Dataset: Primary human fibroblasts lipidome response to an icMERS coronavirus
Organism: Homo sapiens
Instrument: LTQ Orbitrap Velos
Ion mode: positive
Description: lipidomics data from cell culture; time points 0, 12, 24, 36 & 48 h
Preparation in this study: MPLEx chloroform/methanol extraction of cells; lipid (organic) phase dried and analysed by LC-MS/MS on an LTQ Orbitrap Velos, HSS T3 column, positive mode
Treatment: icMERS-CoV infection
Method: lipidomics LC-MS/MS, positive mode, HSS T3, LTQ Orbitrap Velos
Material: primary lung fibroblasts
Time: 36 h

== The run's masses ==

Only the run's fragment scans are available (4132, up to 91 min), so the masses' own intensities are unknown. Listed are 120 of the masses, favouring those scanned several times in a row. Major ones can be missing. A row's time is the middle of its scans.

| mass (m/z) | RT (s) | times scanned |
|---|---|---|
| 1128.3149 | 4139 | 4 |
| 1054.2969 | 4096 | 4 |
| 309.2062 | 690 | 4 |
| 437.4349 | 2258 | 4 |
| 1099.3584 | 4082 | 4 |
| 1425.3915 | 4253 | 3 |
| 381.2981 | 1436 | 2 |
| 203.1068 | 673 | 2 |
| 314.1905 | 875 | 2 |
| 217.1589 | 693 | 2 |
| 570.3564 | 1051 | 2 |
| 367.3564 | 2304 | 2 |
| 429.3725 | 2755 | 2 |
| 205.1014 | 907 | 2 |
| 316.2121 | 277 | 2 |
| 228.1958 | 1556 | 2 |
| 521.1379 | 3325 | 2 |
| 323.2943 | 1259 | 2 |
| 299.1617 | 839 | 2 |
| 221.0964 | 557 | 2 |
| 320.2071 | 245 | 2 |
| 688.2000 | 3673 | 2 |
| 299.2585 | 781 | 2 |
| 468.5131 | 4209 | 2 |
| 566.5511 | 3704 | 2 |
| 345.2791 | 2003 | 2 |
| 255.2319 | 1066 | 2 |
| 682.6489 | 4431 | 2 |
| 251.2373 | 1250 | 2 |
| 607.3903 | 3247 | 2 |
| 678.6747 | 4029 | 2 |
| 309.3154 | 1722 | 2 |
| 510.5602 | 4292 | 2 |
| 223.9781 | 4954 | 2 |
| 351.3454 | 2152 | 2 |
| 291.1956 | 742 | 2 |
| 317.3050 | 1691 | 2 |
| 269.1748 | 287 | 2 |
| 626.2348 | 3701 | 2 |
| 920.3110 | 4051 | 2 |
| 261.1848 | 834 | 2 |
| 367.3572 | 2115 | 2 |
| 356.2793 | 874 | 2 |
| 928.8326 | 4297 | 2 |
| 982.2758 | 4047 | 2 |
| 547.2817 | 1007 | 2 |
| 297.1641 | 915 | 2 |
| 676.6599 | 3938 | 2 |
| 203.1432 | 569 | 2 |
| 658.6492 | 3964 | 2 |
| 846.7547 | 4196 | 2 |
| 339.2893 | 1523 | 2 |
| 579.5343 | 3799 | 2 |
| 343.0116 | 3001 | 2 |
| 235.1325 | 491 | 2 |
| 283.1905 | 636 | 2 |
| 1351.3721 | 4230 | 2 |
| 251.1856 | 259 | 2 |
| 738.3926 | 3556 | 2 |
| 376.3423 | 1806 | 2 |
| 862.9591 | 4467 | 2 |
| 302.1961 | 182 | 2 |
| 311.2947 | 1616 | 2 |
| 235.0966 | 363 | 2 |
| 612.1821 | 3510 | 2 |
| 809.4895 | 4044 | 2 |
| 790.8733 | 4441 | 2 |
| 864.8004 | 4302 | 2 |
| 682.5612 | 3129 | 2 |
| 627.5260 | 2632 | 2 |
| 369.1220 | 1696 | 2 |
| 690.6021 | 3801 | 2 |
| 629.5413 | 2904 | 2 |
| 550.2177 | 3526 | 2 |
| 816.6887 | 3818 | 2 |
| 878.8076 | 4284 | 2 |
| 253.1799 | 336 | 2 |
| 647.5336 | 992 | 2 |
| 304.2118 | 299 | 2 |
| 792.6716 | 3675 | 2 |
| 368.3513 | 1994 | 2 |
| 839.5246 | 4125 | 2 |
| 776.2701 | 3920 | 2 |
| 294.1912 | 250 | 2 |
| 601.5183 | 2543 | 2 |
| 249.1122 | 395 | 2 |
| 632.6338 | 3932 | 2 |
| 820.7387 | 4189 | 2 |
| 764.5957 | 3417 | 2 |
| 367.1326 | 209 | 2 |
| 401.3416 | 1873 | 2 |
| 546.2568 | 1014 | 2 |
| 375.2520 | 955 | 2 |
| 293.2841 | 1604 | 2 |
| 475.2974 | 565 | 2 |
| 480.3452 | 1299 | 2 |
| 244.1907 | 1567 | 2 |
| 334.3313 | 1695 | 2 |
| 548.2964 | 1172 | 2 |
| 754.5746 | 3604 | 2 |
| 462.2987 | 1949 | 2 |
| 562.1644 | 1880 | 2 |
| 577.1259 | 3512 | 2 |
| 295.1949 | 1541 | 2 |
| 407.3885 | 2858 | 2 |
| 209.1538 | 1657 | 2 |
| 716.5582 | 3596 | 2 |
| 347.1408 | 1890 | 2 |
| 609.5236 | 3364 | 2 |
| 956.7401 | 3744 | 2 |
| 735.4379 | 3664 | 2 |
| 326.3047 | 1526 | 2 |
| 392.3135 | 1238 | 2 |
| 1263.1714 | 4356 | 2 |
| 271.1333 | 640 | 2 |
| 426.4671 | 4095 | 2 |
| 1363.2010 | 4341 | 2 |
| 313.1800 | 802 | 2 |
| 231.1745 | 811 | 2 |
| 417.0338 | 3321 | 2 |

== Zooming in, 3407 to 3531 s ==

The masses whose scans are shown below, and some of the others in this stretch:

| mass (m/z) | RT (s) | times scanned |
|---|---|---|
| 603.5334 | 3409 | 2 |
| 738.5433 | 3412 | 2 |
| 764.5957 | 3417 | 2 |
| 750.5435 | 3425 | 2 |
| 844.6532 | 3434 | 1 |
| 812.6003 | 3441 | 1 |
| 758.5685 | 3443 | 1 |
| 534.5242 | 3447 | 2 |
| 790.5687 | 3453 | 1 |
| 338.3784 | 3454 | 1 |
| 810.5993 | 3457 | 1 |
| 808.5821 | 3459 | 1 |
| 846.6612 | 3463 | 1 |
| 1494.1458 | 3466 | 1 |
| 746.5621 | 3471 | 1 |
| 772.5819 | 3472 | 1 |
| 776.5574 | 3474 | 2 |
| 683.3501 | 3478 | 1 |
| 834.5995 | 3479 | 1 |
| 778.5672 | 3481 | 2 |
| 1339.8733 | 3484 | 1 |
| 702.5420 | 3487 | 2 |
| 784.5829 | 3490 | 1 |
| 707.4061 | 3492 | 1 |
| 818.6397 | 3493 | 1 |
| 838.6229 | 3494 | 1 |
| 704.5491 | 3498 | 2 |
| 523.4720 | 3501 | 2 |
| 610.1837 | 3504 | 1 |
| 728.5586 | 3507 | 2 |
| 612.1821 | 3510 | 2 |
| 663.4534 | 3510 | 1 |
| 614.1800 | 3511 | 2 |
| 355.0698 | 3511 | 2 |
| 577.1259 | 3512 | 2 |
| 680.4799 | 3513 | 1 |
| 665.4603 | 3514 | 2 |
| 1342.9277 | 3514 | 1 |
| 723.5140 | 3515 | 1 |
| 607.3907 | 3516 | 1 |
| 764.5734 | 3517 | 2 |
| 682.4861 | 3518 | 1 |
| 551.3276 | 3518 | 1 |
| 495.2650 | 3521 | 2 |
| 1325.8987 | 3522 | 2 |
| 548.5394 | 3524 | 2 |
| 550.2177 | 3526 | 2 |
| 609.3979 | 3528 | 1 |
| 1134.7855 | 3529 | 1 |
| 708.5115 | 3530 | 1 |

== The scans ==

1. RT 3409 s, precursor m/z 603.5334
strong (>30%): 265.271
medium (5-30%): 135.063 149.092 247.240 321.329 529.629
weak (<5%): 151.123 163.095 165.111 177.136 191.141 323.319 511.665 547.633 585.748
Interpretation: The ion is C39H71O4+. A better scan would help confirm this. Some main peaks are unassigned, so the spectrum may be mixed.

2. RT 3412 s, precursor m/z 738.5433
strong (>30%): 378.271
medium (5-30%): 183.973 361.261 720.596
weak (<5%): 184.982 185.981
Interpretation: The ion is C42H77NO7P+.

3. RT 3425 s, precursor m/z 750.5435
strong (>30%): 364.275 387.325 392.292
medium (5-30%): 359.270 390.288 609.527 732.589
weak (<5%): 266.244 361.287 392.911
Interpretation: Ion formula probably C43H77NO7P+. Estimated probability 0.78.

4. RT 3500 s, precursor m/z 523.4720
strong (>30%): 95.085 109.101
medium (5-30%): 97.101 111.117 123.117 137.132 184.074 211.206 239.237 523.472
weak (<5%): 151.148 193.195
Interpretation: Fragment formulas: 123.117 C9H15+, 109.101 C8H13+, 95.085 C7H11+. Ion formula probably C33H63O4+.

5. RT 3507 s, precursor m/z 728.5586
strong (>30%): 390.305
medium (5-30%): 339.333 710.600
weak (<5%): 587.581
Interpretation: Tentatively the lipid PE 36:1 (C41H80NO8P, [M+H-H2O]+). A better scan would help confirm this. Estimated probability 0.67.

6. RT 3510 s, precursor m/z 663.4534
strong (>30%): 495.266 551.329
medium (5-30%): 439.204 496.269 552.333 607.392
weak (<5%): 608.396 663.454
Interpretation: Neutral losses: C4H8 to 607.392. Assigned ions: 607.392 C38H56O4P+, 551.329 C34H48O4P+, 495.266 C30H40O4P+, 439.204 C26H32O4P+. Tentatively Tris(2,4-di-tert-butylphenyl)phosphate, CC(C)(C)c1ccc(OP(=O)(Oc2ccc(C(C)(C)C)cc2C(C)(C)C)Oc2ccc(C(C)(C)C)cc2C(C)(C)C)c(C(C)(C)C)c1 (C42H63O4P, [M+H]+). Estimated probability 0.64. Likely class: Organic phosphoric acids and derivatives.
Structure candidates for C42H63O4P [M+H]+, most likely first: Tris(2,4-di-tert-butylphenyl)phosphate, CC(C)(C)c1ccc(OP(=O)(Oc2ccc(C(C)(C)C)cc2C(C)(C)C)Oc2ccc(C(C)(C)C)cc2C(C)(C)C)c(C(C)(C)C)c1 (0.64); other (0.36)

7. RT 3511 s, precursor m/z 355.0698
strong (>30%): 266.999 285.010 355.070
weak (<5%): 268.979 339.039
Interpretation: Likely siloxane background ion. Estimated probability 0.95.

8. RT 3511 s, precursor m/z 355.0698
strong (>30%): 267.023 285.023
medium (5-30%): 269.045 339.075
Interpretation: Likely siloxane background ion. A better scan would help confirm this. Estimated probability 0.93.

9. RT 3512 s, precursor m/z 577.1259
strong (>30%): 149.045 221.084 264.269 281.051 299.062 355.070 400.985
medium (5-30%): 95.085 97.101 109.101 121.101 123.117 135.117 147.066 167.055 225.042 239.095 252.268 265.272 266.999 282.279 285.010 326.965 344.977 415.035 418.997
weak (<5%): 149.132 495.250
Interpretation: By mass alone: 123.117 C9H15+, 121.101 C9H13+, 109.101 C8H13+, 97.101 C7H13+, 95.085 C7H11+. No formula scored well. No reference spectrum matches.

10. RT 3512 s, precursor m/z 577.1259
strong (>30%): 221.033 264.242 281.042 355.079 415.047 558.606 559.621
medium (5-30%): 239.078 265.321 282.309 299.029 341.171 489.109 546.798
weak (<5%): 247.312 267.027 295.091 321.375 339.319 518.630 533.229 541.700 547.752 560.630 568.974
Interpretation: Likely siloxane background ion. A better scan would help confirm this. Estimated probability 0.93.

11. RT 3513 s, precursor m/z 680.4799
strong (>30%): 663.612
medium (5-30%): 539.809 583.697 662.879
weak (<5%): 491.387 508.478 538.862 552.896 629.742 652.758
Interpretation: Ion formula probably C42H67NO4P+. This ion alone may not settle the call. Some main peaks are unassigned, so the spectrum may be mixed.

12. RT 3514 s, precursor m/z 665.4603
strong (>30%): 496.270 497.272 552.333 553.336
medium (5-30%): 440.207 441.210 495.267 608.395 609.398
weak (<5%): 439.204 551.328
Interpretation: Neutral losses: C4H8 to 609.398. Ion formula probably C42H64O4P+. What was isolated is the M+2 isotope of that ion.

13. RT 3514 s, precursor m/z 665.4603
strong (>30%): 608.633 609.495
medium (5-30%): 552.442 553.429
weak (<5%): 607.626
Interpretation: Ion formula probably C42H64O4P+. What was isolated is the M+2 isotope of that ion.

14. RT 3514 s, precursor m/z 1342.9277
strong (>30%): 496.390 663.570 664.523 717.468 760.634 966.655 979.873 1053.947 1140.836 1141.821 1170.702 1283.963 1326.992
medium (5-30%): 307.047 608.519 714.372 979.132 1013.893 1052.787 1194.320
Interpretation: The ion is C84H130NO8P2+. This ion alone may not settle the call. Some main peaks are unassigned, so the spectrum may be mixed.

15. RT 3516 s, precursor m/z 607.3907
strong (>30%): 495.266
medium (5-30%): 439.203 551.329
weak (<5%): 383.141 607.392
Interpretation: Neutral losses: C4H8 to 551.329. Assigned product ions: 551.329 C34H48O4P+, 495.266 C30H40O4P+, 439.203 C26H32O4P+. Likely formula C38H55O4P ([M+H]+, ion C38H56O4P+). Estimated probability 0.88.
Structure candidates for C38H55O4P [M+H]+, most likely first: CC(C)(C)c1ccc(OP(=O)(Oc2ccc(C(C)(C)C)cc2C(C)(C)C)Oc2ccc(C(C)(C)C)cc2C(C)(C)C)cc1 (in silico) (0.16); (2-tert-butylphenyl) bis(2,4-ditert-butylphenyl) phosphate, CC(C)(C)c1ccc(OP(=O)(Oc2ccccc2C(C)(C)C)Oc2ccc(C(C)(C)C)cc2C(C)(C)C)c(C(C)(C)C)c1 (0.04); other (0.80)

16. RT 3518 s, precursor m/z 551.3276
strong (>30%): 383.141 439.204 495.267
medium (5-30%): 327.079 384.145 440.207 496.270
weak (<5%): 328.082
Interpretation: Neutral losses: C4H8 to 495.267. Assigned product ions: 495.267 C30H40O4P+, 439.204 C26H32O4P+, 383.141 C22H24O4P+, 327.079 C18H16O4P+. [M+H]+ of C34H47O4P; a weak lead is bis(2,4-ditert-butylphenyl) phenyl phosphate, CC(C)(C)c1ccc(OP(=O)(Oc2ccccc2)Oc2ccc(C(C)(C)C)cc2C(C)(C)C)c(C(C)(C)C)c1 or something close to it. Estimated probability 0.52.
Structure candidates for C34H47O4P [M+H]+, most likely first: bis(2,4-ditert-butylphenyl) phenyl phosphate, CC(C)(C)c1ccc(OP(=O)(Oc2ccccc2)Oc2ccc(C(C)(C)C)cc2C(C)(C)C)c(C(C)(C)C)c1 (0.33); other (0.67)

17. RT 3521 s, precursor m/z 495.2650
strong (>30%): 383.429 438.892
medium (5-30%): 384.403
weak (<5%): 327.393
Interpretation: The ion is C30H40O4P+. A better scan would help confirm this. Some main peaks are unassigned, so the spectrum may be mixed.

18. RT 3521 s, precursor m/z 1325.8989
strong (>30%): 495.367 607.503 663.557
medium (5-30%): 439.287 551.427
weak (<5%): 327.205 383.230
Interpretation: Ion formula probably C84H127O8P2+. This ion alone may not settle the call. Some main peaks are unassigned, so the spectrum may be mixed.

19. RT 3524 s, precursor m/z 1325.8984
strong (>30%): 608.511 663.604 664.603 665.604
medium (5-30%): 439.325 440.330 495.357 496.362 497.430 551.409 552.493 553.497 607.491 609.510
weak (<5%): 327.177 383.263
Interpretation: Ion formula probably C84H127O8P2+. This ion alone may not settle the call. Some main peaks are unassigned, so the spectrum may be mixed.

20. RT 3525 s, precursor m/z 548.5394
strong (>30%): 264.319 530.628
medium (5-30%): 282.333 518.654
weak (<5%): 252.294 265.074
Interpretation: The ion is C36H70NO2+. A better scan would help confirm this. Some main peaks are unassigned, so the spectrum may be mixed.

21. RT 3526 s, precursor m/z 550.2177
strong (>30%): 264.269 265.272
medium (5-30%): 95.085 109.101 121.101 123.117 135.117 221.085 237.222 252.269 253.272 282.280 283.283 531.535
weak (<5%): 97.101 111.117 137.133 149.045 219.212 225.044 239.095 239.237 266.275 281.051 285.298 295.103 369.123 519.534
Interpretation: Likely siloxane background ion. A better scan would help confirm this. Estimated probability 0.93.

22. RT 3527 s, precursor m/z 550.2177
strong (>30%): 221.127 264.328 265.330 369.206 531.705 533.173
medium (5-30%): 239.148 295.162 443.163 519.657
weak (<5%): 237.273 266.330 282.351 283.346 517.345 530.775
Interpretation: Likely siloxane background ion. A better scan would help confirm this. Estimated probability 0.93.

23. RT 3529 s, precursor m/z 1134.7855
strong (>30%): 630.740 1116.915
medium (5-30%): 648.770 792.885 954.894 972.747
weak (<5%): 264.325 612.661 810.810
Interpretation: Ion formula probably C60H112NO18+. A better scan would help confirm this. Some main peaks are unassigned, so the spectrum may be mixed.

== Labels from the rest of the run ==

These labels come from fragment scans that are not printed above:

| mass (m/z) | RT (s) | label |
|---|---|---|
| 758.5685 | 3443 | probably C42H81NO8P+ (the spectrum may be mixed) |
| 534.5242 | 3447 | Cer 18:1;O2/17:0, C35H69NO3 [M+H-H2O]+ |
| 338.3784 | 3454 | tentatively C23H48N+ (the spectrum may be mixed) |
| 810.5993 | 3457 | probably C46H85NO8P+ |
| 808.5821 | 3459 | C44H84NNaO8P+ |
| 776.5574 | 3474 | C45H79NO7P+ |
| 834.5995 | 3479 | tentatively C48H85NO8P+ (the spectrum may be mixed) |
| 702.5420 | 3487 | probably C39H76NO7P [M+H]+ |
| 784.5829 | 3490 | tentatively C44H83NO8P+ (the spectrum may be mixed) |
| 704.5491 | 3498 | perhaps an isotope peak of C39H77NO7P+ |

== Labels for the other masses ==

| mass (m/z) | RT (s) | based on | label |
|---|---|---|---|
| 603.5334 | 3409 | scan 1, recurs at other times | probably C39H71O4+ (the spectrum may be mixed) (perhaps background, or a peak's tail) |
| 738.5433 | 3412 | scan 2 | probably C42H77NO7P+ |
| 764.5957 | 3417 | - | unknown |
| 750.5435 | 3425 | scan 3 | tentatively C43H77NO7P+ |
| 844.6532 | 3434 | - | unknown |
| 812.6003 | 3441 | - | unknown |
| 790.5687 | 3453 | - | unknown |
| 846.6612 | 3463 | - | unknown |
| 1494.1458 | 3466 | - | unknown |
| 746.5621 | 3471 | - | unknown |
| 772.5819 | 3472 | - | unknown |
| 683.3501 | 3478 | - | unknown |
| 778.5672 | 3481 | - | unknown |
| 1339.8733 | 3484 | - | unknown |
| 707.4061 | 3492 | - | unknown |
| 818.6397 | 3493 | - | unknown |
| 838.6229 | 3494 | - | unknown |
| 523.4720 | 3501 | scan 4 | tentatively C33H63O4+ |
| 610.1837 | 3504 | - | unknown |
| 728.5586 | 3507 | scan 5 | tentatively PE 36:1, C41H80NO8P [M+H-H2O]+ |
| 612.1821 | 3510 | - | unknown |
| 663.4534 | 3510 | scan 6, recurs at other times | tentatively Tris(2,4-di-tert-butylphenyl)phosphate, C42H63O4P [M+H]+, usually a lab contaminant (perhaps background, or a peak's tail) |
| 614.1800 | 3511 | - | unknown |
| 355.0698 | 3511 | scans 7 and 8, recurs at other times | probably a siloxane background ion (perhaps background, or a peak's tail) |
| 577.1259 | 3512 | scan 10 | probably a siloxane background ion |
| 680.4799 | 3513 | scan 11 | tentatively C42H67NO4P+ (the spectrum may be mixed) |
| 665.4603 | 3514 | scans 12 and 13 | perhaps an isotope peak of C42H64O4P+ |
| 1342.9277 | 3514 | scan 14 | probably C84H130NO8P2+ (the spectrum may be mixed) |
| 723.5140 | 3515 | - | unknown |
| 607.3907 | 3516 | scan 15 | probably C38H55O4P [M+H]+ |
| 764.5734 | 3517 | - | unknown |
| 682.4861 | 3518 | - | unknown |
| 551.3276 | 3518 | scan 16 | tentatively bis(2,4-ditert-butylphenyl) phenyl phosphate or an isomer, C34H47O4P [M+H]+, usually a lab contaminant |
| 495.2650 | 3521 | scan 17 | probably C30H40O4P+ (the spectrum may be mixed) |
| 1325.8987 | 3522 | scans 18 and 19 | tentatively C84H127O8P2+ (the spectrum may be mixed) |
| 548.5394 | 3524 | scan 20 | probably C36H70NO2+ (the spectrum may be mixed) |
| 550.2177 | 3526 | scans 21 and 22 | probably a siloxane background ion |
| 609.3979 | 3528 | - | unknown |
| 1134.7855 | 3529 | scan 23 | tentatively C60H112NO18+ (the spectrum may be mixed) |
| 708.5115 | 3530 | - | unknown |